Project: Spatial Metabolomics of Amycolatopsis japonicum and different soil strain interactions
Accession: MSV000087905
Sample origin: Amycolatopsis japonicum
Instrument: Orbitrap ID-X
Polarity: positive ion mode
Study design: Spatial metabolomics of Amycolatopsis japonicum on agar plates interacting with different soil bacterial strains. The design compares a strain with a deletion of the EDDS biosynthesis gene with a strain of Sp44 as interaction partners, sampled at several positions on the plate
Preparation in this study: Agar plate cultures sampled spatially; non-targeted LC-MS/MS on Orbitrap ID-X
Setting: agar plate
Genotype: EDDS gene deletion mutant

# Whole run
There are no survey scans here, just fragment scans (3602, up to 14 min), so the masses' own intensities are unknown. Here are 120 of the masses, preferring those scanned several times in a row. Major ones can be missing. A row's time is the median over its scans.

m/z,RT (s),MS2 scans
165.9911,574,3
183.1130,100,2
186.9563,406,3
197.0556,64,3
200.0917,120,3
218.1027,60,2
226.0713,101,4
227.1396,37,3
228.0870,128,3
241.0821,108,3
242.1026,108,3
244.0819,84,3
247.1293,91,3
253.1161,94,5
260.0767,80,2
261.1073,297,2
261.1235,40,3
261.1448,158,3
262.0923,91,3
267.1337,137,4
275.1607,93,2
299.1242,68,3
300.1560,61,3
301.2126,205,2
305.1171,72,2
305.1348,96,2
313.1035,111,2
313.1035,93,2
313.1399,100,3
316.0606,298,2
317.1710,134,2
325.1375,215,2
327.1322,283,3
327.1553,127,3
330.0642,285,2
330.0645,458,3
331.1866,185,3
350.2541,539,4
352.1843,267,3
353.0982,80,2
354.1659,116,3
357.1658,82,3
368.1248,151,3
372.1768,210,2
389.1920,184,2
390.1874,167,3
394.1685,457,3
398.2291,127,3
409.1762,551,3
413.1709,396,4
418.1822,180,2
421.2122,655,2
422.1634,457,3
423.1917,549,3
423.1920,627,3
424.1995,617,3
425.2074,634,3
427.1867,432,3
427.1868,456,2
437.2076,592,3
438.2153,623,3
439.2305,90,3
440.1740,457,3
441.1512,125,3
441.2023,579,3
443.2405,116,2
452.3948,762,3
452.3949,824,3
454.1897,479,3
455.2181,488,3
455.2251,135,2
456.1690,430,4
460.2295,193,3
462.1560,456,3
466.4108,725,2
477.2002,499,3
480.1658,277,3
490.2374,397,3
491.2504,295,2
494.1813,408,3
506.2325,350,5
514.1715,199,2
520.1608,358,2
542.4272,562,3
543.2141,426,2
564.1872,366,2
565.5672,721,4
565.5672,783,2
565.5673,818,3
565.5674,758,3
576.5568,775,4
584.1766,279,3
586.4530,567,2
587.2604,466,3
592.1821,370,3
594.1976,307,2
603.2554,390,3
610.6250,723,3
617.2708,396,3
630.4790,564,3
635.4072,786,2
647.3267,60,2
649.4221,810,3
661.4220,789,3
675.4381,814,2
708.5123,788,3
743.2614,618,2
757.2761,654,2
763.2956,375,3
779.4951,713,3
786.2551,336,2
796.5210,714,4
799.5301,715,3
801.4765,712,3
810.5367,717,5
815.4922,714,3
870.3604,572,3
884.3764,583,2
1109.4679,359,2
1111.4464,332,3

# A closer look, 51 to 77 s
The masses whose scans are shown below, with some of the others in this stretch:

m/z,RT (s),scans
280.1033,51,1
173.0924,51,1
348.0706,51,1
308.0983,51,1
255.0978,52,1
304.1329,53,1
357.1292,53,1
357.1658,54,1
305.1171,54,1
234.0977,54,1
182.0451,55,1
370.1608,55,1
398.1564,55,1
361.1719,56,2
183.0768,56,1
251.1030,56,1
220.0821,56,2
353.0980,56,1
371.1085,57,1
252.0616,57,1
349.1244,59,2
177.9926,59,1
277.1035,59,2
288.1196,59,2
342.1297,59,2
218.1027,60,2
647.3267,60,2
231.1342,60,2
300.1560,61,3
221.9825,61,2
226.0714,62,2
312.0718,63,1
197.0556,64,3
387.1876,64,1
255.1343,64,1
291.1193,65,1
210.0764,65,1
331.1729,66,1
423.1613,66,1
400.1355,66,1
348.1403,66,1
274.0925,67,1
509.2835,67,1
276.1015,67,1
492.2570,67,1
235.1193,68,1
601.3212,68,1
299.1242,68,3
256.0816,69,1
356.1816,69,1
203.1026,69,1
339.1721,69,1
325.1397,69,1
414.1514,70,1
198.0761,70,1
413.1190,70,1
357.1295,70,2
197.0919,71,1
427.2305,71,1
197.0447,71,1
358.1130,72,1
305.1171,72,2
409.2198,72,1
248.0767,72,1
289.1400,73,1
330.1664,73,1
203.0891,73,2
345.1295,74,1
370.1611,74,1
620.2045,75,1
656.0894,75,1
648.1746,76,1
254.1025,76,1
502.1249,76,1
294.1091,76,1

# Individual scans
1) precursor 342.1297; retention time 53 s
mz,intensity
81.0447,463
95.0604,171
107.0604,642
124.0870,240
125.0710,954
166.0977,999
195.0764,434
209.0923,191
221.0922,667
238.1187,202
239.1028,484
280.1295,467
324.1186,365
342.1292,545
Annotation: Tentative composition C14H20N3O7+.
Peaks:
- 342.1292: precursor
- 324.1186: C14H18N3O6+
- 280.1295: C13H18N3O4+
- 239.1028: C11H15N2O4+
- 238.1187: C11H16N3O3+
- 221.0922: C11H13N2O3+
- 209.0923: C10H13N2O3+
- 195.0764: C9H11N2O3+
- 166.0977: C8H12N3O+
- 125.0710: C6H9N2O+
- 124.0870: C6H10N3+
- 107.0604: C6H7N2+
- 95.0604: C5H7N2+
- 81.0447: C4H5N2+

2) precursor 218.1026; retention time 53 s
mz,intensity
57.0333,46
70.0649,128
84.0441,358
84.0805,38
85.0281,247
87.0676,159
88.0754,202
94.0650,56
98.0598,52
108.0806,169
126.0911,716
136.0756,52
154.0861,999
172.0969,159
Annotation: C9H16NO5+; most likely C9H15NO5 as [M+H]+. No structure assigned. Class: Carboxylic acids and derivatives.
Chance of each structure for C9H15NO5 [M+H]+:
- CC(=O)C(C)NC(CCC(=O)O)C(=O)O (in silico), p=18%
- none of these, p=82%
Peaks:
- 172.0969: C8H14NO3+
- 154.0861: C8H12NO2+
- 136.0756: C8H10NO+
- 126.0911: C7H12NO+
- 108.0806: C7H10N+
- 98.0598: C5H8NO+
- 94.0650: C6H8N+
- 88.0754: C4H10NO+
- 85.0281: C4H5O2+
- 84.0441: C4H6NO+
- 70.0649: C4H8N+
- 57.0333: C3H5O+

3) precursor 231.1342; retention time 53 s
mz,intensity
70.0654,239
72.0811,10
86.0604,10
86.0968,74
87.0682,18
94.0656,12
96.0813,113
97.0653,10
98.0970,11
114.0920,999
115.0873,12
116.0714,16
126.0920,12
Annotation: C10H19N2O4+; most likely C10H18N2O4 as [M+H]+. No structure assigned. Class: Carboxylic acids and derivatives.
Peaks:
- 114.0920: C6H12NO+
- 96.0813: C6H10N+
- 86.0968: C5H12N+
- 70.0654: C4H8N+

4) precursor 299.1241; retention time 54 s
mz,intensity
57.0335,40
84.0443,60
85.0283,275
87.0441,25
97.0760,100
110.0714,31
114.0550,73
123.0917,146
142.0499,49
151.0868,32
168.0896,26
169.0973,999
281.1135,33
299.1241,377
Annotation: Composition C13H19N2O6+; not identified further. Class: Carboxylic acids and derivatives.
Peaks:
- 299.1241: precursor
- 169.0973: C8H13N2O2+
- 142.0499: C6H8NO3+
- 123.0917: C7H11N2+
- 114.0550: C5H8NO2+
- 97.0760: C5H9N2+
- 85.0283: C4H5O2+
- 84.0443: C4H6NO+

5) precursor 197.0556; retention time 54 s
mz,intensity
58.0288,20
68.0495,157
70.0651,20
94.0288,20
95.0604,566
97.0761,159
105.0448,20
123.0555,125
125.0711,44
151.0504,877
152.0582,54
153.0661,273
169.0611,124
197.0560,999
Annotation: C8H9N2O4+; most likely C8H8N2O4 as [M+H]+. No structure assigned.
Peaks:
- 197.0560: precursor
- 169.0611: C7H9N2O3+
- 153.0661: C7H9N2O2+
- 151.0504: C7H7N2O2+
- 125.0711: C6H9N2O+
- 123.0555: C6H7N2O+
- 97.0761: C5H9N2+
- 95.0604: C5H7N2+
- 68.0495: C4H6N+

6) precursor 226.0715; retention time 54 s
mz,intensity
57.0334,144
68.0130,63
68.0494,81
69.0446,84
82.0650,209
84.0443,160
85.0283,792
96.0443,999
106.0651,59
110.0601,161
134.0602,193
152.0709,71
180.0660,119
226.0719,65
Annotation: Composition C10H12NO5+; not identified further.
Peaks:
- 226.0719: precursor
- 180.0660: C9H10NO3+
- 152.0709: C8H10NO2+
- 134.0602: C8H8NO+
- 110.0601: C6H8NO+
- 106.0651: C7H8N+
- 96.0443: C5H6NO+
- 85.0283: C4H5O2+
- 84.0443: C4H6NO+
- 82.0650: C5H8N+
- 68.0494: C4H6N+
- 68.0130: C3H2NO+
- 57.0334: C3H5O+

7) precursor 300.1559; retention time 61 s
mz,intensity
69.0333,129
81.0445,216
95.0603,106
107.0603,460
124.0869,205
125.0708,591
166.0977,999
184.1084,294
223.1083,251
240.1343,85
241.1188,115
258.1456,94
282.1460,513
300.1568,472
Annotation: Composition C13H22N3O5+; not identified further.
Peaks:
- 300.1568: precursor
- 258.1456: C11H20N3O4+
- 241.1188: C11H17N2O4+
- 240.1343: C11H18N3O3+
- 223.1083: C11H15N2O3+
- 184.1084: C8H14N3O2+
- 166.0977: C8H12N3O+
- 125.0708: C6H9N2O+
- 124.0869: C6H10N3+
- 107.0603: C6H7N2+
- 95.0603: C5H7N2+
- 81.0445: C4H5N2+
- 69.0333: C4H5O+

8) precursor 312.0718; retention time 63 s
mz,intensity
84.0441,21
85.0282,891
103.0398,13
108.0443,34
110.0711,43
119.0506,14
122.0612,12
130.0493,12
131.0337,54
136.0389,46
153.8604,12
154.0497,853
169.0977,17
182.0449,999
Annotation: Tentative composition C13H14NO8+.
Peaks:
- 182.0449: C8H8NO4+
- 154.0497: C7H8NO3+
- 136.0389: C7H6NO2+
- 131.0337: C5H7O4+
- 85.0282: C4H5O2+

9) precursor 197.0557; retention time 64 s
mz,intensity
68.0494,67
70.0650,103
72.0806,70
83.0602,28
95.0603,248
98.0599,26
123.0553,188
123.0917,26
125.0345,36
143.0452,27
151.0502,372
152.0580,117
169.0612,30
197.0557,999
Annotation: C8H9N2O4+; most likely C8H8N2O4 as [M+H]+. No structure assigned.
Peaks:
- 197.0557: precursor
- 169.0612: C7H9N2O3+
- 152.0580: C7H8N2O2+•
- 151.0502: C7H7N2O2+
- 143.0452: C5H7N2O3+
- 125.0345: C5H5N2O2+
- 123.0553: C6H7N2O+
- 98.0599: C5H8NO+
- 95.0603: C5H7N2+
- 83.0602: C4H7N2+
- 68.0494: C4H6N+

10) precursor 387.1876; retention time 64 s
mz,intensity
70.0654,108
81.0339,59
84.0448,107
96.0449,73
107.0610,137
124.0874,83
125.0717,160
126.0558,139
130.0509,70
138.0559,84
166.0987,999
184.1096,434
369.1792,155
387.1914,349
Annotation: C16H27N4O7+; most likely C16H26N4O7 as [M+H]+. No structure assigned. Class: Organooxygen compounds.
Peaks:
- 387.1914: precursor
- 166.0987: C10H14O2+•
- 138.0559: C7H8NO2+
- 126.0558: C6H8NO2+
- 125.0717: C6H9N2O+
- 124.0874: C6H10N3+
- 107.0610: C6H7N2+
- 96.0449: C5H6NO+
- 84.0448: C4H6NO+
- 81.0339: C5H5O+
- 70.0654: C4H8N+

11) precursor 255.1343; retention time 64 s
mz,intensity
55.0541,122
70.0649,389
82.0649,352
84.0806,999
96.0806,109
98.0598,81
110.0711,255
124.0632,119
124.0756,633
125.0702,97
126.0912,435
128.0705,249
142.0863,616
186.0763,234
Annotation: C12H19N2O4+; most likely C12H18N2O4 as [M+H]+. No structure assigned.
Chance of each structure for C12H18N2O4 [M+H]+:
- CC(=O)N1CCC(N2CC(C(=O)O)CC2=O)CC1, p=15%
- none of these, p=85%
Peaks:
- 186.0763: C8H12NO4+
- 142.0863: C7H12NO2+
- 128.0705: C6H10NO2+
- 126.0912: C7H12NO+
- 125.0702: C6H9N2O+
- 124.0756: C7H10NO+
- 124.0632: C6H8N2O+•
- 98.0598: C5H8NO+
- 96.0806: C6H10N+
- 84.0806: C5H10N+
- 82.0649: C5H8N+
- 70.0649: C4H8N+
- 55.0541: C4H7+

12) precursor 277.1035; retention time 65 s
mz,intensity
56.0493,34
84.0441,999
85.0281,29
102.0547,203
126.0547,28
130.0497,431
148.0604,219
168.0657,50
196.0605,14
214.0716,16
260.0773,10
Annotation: .gamma.-Glutamyl-L-glutamic Acid, C10H16N2O7, [M+H]+, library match (level 2). SMILES NC(CCC(=O)NC(CCC(=O)O)C(=O)O)C(=O)O. (Carboxylic acids and derivatives).
Peaks:
- 260.0773: C10H14NO7+
- 214.0716: C9H12NO5+
- 196.0605: C9H10NO4+
- 168.0657: C8H10NO3+
- 148.0604: C5H10NO4+
- 130.0497: C5H8NO3+
- 102.0547: C4H8NO2+
- 85.0281: C4H5O2+
- 84.0441: C4H6NO+
- 56.0493: C3H6N+

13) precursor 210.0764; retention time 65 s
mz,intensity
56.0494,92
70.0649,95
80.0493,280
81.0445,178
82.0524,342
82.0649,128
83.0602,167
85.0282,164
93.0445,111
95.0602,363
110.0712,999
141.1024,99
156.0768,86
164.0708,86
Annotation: Composition C10H12NO4+; not identified further.

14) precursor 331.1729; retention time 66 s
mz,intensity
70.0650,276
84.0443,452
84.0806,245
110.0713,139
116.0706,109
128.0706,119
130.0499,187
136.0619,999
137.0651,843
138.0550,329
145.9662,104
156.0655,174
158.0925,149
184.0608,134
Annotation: By mass alone: 158.0925 C6H12N3O2+, 156.0655 C7H10NO3+, 138.0550 C7H8NO2+, 136.0619 C5H6N5+, 130.0499 C5H8NO3+, 128.0706 C6H10NO2+, 116.0706 C5H10NO2+, 110.0713 C5H8N3+, 84.0806 C5H10N+, 84.0443 C4H6NO+, 70.0650 C4H8N+. Often a marker: 136.0619 (protonated adenine), 84.0806 (lysine or pipecolate immonium), 84.0443 (glutamate or glutamine fragment); isomers are possible. Formula: undetermined. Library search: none.

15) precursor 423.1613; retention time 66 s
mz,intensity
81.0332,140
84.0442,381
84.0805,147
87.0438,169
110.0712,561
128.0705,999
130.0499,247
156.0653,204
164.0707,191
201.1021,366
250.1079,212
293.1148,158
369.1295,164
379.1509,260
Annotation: Neutral losses: 3 H2O to 369.1295. By mass alone: 156.0653 C7H10NO3+, 130.0499 C5H8NO3+, 128.0705 C6H10NO2+, 110.0712 C5H8N3+, 87.0438 C4H7O2+, 84.0805 C5H10N+, 84.0442 C4H6NO+, 81.0332 C5H5O+. Often a marker: 110.0712 (histidine immonium), 84.0442 (glutamate or glutamine fragment); isomers are possible. Formula: undetermined. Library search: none.

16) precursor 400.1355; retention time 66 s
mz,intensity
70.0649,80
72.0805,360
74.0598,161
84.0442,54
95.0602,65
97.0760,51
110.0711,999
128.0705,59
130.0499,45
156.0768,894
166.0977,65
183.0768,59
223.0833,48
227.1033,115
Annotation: Candidate ion formulas, none certain: C16H22N3O9+, score 0.84. If right, neutral C16H21N3O9, [M+H]+. Under C16H22N3O9+: assigned product ions: 227.1033 C10H15N2O4+, 183.0768 C8H11N2O3+, 166.0977 C8H12N3O+, 156.0768 C6H10N3O2+, 130.0499 C5H8NO3+, 128.0705 C6H10NO2+, 110.0711 C5H8N3+, 97.0760 C5H9N2+, 95.0602 C5H7N2+, 84.0442 C4H6NO+, 74.0598 C3H8NO+, 72.0805 C4H10N+, 70.0649 C4H8N+. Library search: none.

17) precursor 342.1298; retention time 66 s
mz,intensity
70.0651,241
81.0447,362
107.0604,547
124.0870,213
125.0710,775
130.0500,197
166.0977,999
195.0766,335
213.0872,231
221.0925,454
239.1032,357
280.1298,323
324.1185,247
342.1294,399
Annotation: Tentative composition C14H20N3O7+.
Peaks:
- 342.1294: precursor
- 324.1185: C14H18N3O6+
- 280.1298: C13H18N3O4+
- 239.1032: C11H15N2O4+
- 221.0925: C11H13N2O3+
- 213.0872: C9H13N2O4+
- 195.0766: C9H11N2O3+
- 166.0977: C8H12N3O+
- 130.0500: C5H8NO3+
- 125.0710: C6H9N2O+
- 124.0870: C6H10N3+
- 107.0604: C6H7N2+
- 81.0447: C4H5N2+
- 70.0651: C4H8N+

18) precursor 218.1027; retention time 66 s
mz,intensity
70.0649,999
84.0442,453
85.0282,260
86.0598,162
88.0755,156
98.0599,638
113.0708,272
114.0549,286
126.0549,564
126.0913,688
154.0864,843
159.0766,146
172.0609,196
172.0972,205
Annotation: C9H16NO5+; most likely C9H15NO5 as [M+H]+. No structure assigned. Class: Carboxylic acids and derivatives.
Chance of each structure for C9H15NO5 [M+H]+:
- 2-morpholin-4-ylpentanedioic acid, O=C(O)CCC(C(=O)O)N1CCOCC1, p=27%
- none of these, p=73%
Peaks:
- 172.0972: C8H14NO3+
- 172.0609: C7H10NO4+
- 154.0864: C8H12NO2+
- 126.0913: C7H12NO+
- 126.0549: C6H8NO2+
- 114.0549: C5H8NO2+
- 98.0599: C5H8NO+
- 88.0755: C4H10NO+
- 86.0598: C4H8NO+
- 85.0282: C4H5O2+
- 84.0442: C4H6NO+
- 70.0649: C4H8N+

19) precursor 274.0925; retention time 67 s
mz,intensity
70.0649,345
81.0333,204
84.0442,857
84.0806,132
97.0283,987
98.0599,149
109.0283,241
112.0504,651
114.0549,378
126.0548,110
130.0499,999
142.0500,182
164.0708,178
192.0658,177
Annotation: Composition C11H16NO7+; not identified further. Class: Carboxylic acids and derivatives.
Chance of each structure for C11H17NO8 [M+H-H2O]+:
- O=C(O)C1CCC(=O)N1CC1(O)OCC(O)C(O)C1O, p=8%
- N-Fructosyl pyroglutamate, O=C(O)C1CCC(=O)N1CC1(O)OC(CO)C(O)C1O, p=4%
- none of these, p=88%
Peaks:
- 192.0658: C10H10NO3+
- 164.0708: C9H10NO2+
- 142.0500: C6H8NO3+
- 130.0499: C5H8NO3+
- 126.0548: C6H8NO2+
- 114.0549: C5H8NO2+
- 109.0283: C6H5O2+
- 98.0599: C5H8NO+
- 97.0283: C5H5O2+
- 84.0806: C5H10N+
- 84.0442: C4H6NO+
- 81.0333: C5H5O+
- 70.0649: C4H8N+

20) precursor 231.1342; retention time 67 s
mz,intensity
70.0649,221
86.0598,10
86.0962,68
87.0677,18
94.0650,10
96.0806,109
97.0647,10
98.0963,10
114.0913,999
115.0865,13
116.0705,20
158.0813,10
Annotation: C10H19N2O4+; most likely C10H18N2O4 as [M+H]+. No structure assigned. Class: Carboxylic acids and derivatives.
Peaks:
- 114.0913: C6H12NO+
- 96.0806: C6H10N+
- 86.0962: C5H12N+
- 70.0649: C4H8N+

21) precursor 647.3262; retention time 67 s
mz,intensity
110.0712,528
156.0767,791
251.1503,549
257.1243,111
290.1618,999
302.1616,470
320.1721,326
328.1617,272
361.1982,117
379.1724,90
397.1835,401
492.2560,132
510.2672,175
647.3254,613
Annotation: Tentatively Streptamidine, CC(C)CC1NC(=O)C(Cc2cnc[nH]2)N=C1NC(CO)C(=O)NC(C)C(=O)NC(C(=O)NC(Cc1cnc[nH]1)C(=O)O)C(C)O or a related isomer (C28H42N10O8, [M+H]+). Class: Polypeptides.
Chance of each structure for C28H42N10O8 [M+H]+:
- Streptamidine, CC(C)CC1NC(=O)C(Cc2cnc[nH]2)N=C1NC(CO)C(=O)NC(C)C(=O)NC(C(=O)NC(Cc1cnc[nH]1)C(=O)O)C(C)O, p=36%
- none of these, p=64%
Peaks:
- 647.3254: precursor
- 510.2672: C22H36N7O7+
- 492.2560: C22H34N7O6+
- 361.1982: C17H25N6O3+
- 320.1721: C15H22N5O3+
- 302.1616: C15H20N5O2+
- 290.1618: C14H20N5O2+
- 257.1243: C10H17N4O4+
- 251.1503: C12H19N4O2+
- 156.0767: C6H10N3O2+
- 110.0712: C5H8N3+

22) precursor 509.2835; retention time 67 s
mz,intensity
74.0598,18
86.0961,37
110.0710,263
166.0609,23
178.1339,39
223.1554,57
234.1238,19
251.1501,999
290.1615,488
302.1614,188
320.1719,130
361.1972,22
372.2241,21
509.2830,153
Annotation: Tentative composition C22H37N8O6+. This ion alone may not settle the call.
Peaks:
- 509.2830: precursor
- 320.1719: C15H22N5O3+
- 302.1614: C15H20N5O2+
- 290.1615: C14H20N5O2+
- 251.1501: C12H19N4O2+
- 223.1554: C11H19N4O+
- 110.0710: C5H8N3+

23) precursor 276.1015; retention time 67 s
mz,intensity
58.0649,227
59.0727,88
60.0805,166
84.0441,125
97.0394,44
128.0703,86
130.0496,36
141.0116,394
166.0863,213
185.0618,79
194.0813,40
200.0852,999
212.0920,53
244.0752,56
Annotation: Candidate ion formulas, none certain: C10H18N3O4S+, score 0.80. If right, neutral C10H17N3O4S, [M+H]+. Under C10H18N3O4S+: fragment formulas: 244.0752 C9H14N3O3S+, 212.0920 C10H14NO4+, 200.0852 C8H14N3OS+, 194.0813 C10H12NO3+, 166.0863 C9H12NO2+, 141.0116 C5H5N2OS+, 128.0703 C6H10NO2+, 97.0394 C4H5N2O+, 84.0441 C4H6NO+, 60.0805 C3H10N+, 58.0649 C3H8N+. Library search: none.

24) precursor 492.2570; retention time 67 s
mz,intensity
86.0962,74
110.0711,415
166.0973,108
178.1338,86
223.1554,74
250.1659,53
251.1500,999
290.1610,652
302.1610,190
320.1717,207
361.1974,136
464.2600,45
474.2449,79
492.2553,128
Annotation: Tentative composition C22H34N7O6+.
Peaks:
- 492.2553: precursor
- 474.2449: C22H32N7O5+
- 464.2600: C21H34N7O5+
- 361.1974: C17H25N6O3+
- 320.1717: C15H22N5O3+
- 302.1610: C15H20N5O2+
- 290.1610: C14H20N5O2+
- 251.1500: C12H19N4O2+
- 250.1659: C12H20N5O+
- 223.1554: C11H19N4O+
- 178.1338: C10H16N3+
- 166.0973: C8H12N3O+
- 110.0711: C5H8N3+
- 86.0962: C5H12N+

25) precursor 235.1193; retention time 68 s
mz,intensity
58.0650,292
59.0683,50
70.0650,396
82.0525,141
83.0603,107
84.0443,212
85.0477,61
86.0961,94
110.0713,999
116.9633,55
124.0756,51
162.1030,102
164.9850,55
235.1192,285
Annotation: C11H14N4O2, [M+H]+: Cyclo(his-pro) or an isomer (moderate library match). n1c[nH]c(CC2NC(=O)C3CCCN3C2=O)c1. Belongs to Carboxylic acids and derivatives.
Peaks:
- 235.1192: precursor
- 162.1030: C9H12N3+
- 110.0713: C5H8N3+
- 83.0603: C4H7N2+
- 70.0650: C4H8N+

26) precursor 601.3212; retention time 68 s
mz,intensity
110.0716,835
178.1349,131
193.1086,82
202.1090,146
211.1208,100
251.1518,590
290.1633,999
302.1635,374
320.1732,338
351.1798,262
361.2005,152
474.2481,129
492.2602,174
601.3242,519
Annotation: By mass alone: 110.0716 C5H8N3+. Often a marker: 110.0716 (histidine immonium); isomers are possible. Formula: undetermined. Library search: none.

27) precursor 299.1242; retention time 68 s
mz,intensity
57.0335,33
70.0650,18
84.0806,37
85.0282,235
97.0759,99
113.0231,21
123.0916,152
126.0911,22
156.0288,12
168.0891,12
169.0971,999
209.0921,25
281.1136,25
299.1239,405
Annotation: Composition C13H19N2O6+; not identified further. Class: Carboxylic acids and derivatives.
Peaks:
- 299.1239: precursor
- 169.0971: C8H13N2O2+
- 123.0916: C7H11N2+
- 97.0759: C5H9N2+
- 85.0282: C4H5O2+

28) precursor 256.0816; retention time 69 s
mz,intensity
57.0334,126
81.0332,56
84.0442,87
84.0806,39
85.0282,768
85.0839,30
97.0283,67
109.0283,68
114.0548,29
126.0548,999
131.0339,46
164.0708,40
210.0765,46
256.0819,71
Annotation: Composition C11H14NO6+; not identified further.
Peaks:
- 256.0819: precursor
- 210.0765: C10H12NO4+
- 131.0339: C5H7O4+
- 126.0548: C6H8NO2+
- 109.0283: C6H5O2+
- 97.0283: C5H5O2+
- 85.0282: C4H5O2+
- 84.0442: C4H6NO+
- 81.0332: C5H5O+
- 57.0334: C3H5O+

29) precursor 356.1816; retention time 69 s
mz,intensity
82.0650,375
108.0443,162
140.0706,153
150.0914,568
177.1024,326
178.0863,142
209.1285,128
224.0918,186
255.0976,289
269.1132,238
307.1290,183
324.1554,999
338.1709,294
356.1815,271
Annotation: Composition C16H26N3O6+; not identified further.
Peaks:
- 356.1815: precursor
- 338.1709: C16H24N3O5+
- 324.1554: C15H22N3O5+
- 307.1290: C15H19N2O5+
- 269.1132: C12H17N2O5+
- 255.0976: C11H15N2O5+
- 224.0918: C11H14NO4+
- 209.1285: C11H17N2O2+
- 178.0863: C10H12NO2+
- 177.1024: C10H13N2O+
- 150.0914: C9H12NO+
- 140.0706: C7H10NO2+
- 108.0443: C6H6NO+
- 82.0650: C5H8N+

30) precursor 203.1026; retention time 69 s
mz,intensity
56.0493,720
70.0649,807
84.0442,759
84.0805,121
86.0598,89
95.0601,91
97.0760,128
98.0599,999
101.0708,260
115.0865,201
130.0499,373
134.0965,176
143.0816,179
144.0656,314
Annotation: Composition C8H15N2O4+; not identified further. Class: Carboxylic acids and derivatives.
Peaks:
- 144.0656: C6H10NO3+
- 143.0816: C6H11N2O2+
- 130.0499: C5H8NO3+
- 115.0865: C5H11N2O+
- 101.0708: C4H9N2O+
- 98.0599: C5H8NO+
- 97.0760: C5H9N2+
- 95.0601: C5H7N2+
- 86.0598: C4H8NO+
- 84.0805: C5H10N+
- 84.0442: C4H6NO+
- 70.0649: C4H8N+
- 56.0493: C3H6N+

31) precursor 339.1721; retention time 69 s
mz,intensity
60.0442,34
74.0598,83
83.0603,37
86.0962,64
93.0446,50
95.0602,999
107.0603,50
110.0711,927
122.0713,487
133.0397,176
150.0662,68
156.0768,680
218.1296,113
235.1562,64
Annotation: By mass alone: 122.0713 C6H8N3+, 110.0711 C5H8N3+, 95.0602 C5H7N2+, 86.0962 C5H12N+, 74.0598 C3H8NO+. Often a marker: 110.0711 (histidine immonium); isomers are possible. Formula: undetermined. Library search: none.

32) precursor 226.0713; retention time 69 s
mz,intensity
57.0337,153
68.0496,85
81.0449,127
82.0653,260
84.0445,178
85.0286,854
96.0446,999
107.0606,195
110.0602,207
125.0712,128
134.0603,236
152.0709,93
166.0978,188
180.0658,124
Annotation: Composition C10H12NO5+; not identified further.
Peaks:
- 180.0658: C9H10NO3+
- 152.0709: C8H10NO2+
- 134.0603: C8H8NO+
- 110.0602: C6H8NO+
- 96.0446: C5H6NO+
- 85.0286: C4H5O2+
- 84.0445: C4H6NO+
- 82.0653: C5H8N+
- 68.0496: C4H6N+
- 57.0337: C3H5O+

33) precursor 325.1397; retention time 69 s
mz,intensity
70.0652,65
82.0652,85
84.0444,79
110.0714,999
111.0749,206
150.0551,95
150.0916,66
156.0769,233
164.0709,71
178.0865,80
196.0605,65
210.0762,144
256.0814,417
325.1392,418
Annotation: By mass alone: 156.0769 C6H10N3O2+, 150.0916 C9H12NO+, 110.0714 C5H8N3+, 84.0444 C4H6NO+, 82.0652 C5H8N+, 70.0652 C4H8N+. Often a marker: 110.0714 (histidine immonium); isomers are possible. Formula: undetermined. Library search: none.

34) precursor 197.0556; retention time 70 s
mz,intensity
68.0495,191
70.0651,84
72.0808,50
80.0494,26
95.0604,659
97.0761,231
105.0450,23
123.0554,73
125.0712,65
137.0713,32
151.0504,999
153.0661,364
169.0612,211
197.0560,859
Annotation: C8H9N2O4+; most likely C8H8N2O4 as [M+H]+. No structure assigned.
Peaks:
- 197.0560: precursor
- 169.0612: C7H9N2O3+
- 153.0661: C7H9N2O2+
- 151.0504: C7H7N2O2+
- 125.0712: C6H9N2O+
- 123.0554: C6H7N2O+
- 97.0761: C5H9N2+
- 95.0604: C5H7N2+
- 68.0495: C4H6N+

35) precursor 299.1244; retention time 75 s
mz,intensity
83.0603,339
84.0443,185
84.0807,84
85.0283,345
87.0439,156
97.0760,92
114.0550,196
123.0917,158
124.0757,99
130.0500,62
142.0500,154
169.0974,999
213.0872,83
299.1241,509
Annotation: Composition C13H19N2O6+; not identified further. Class: Carboxylic acids and derivatives.
Peaks:
- 299.1241: precursor
- 213.0872: C9H13N2O4+
- 169.0974: C8H13N2O2+
- 142.0500: C6H8NO3+
- 130.0500: C5H8NO3+
- 124.0757: C7H10NO+
- 123.0917: C7H11N2+
- 114.0550: C5H8NO2+
- 97.0760: C5H9N2+
- 87.0439: C4H7O2+
- 85.0283: C4H5O2+
- 84.0807: C5H10N+
- 84.0443: C4H6NO+
- 83.0603: C4H7N2+

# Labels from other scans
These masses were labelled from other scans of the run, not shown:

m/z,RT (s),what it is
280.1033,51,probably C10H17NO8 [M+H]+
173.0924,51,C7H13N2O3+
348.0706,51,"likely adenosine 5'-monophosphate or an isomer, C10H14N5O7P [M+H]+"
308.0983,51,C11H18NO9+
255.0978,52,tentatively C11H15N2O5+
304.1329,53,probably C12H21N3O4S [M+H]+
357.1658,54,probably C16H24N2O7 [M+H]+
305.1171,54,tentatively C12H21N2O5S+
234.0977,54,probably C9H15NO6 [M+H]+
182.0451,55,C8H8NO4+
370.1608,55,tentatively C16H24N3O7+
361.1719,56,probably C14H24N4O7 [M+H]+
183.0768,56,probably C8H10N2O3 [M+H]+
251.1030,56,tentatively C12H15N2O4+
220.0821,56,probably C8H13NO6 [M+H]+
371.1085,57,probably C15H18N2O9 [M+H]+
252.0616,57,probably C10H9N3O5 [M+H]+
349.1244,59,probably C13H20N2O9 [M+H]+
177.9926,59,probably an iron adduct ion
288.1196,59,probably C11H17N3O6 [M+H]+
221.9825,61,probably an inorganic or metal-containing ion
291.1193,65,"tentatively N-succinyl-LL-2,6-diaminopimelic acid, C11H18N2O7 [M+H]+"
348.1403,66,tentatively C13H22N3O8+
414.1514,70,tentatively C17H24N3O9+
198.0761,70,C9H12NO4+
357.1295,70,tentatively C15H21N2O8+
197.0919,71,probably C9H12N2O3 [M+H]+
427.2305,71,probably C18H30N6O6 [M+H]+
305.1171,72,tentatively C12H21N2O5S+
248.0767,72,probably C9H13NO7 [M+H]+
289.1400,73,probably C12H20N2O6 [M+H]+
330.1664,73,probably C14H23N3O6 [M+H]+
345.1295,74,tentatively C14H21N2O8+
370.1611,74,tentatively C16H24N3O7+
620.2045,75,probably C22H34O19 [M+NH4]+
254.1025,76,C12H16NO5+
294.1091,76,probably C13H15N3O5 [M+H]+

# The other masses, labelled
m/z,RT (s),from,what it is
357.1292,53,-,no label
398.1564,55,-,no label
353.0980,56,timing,probably [M+H-H2O]+ of the molecule that gives 371.1085 (C15H18N2O9)
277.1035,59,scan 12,"putatively .gamma.-Glutamyl-L-glutamic Acid, C10H16N2O7 [M+H]+"
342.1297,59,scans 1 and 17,tentatively C14H20N3O7+
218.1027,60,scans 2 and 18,probably C9H15NO5 [M+H]+
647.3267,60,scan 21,"tentatively Streptamidine or an isomer, C28H42N10O8 [M+H]+"
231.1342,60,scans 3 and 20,probably C10H18N2O4 [M+H]+
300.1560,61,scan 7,C13H22N3O5+
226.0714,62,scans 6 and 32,C10H12NO5+
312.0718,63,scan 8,tentatively C13H14NO8+
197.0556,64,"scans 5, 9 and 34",probably C8H8N2O4 [M+H]+
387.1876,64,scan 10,probably C16H26N4O7 [M+H]+
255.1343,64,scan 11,probably C12H18N2O4 [M+H]+
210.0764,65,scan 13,probably C10H12NO4+
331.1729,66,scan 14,no label
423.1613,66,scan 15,no label
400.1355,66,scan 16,no label
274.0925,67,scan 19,C11H16NO7+
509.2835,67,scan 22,tentatively C22H37N8O6+
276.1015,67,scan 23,no label
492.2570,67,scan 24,tentatively C22H34N7O6+
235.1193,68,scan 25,"tentatively Cyclo(his-pro) or an isomer, C11H14N4O2 [M+H]+"
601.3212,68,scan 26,no label
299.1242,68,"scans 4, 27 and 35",C13H19N2O6+
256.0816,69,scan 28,C11H14NO6+
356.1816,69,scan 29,C16H26N3O6+
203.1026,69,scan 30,C8H15N2O4+
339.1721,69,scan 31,no label
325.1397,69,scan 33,no label
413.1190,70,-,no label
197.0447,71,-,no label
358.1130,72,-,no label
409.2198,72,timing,probably [M+H-H2O]+ of the molecule that gives 427.2305 (C18H30N6O6)
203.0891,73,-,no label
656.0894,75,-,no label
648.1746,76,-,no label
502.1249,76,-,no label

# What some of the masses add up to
- At 57 s, 2 masses probably come from one molecule, C15H18N2O9: 371.1085 [M+H]+ and 353.0980 [M+H-H2O]+.
- At 71 s, 2 masses probably come from one molecule, C18H30N6O6: 427.2305 [M+H]+ and 409.2198 [M+H-H2O]+.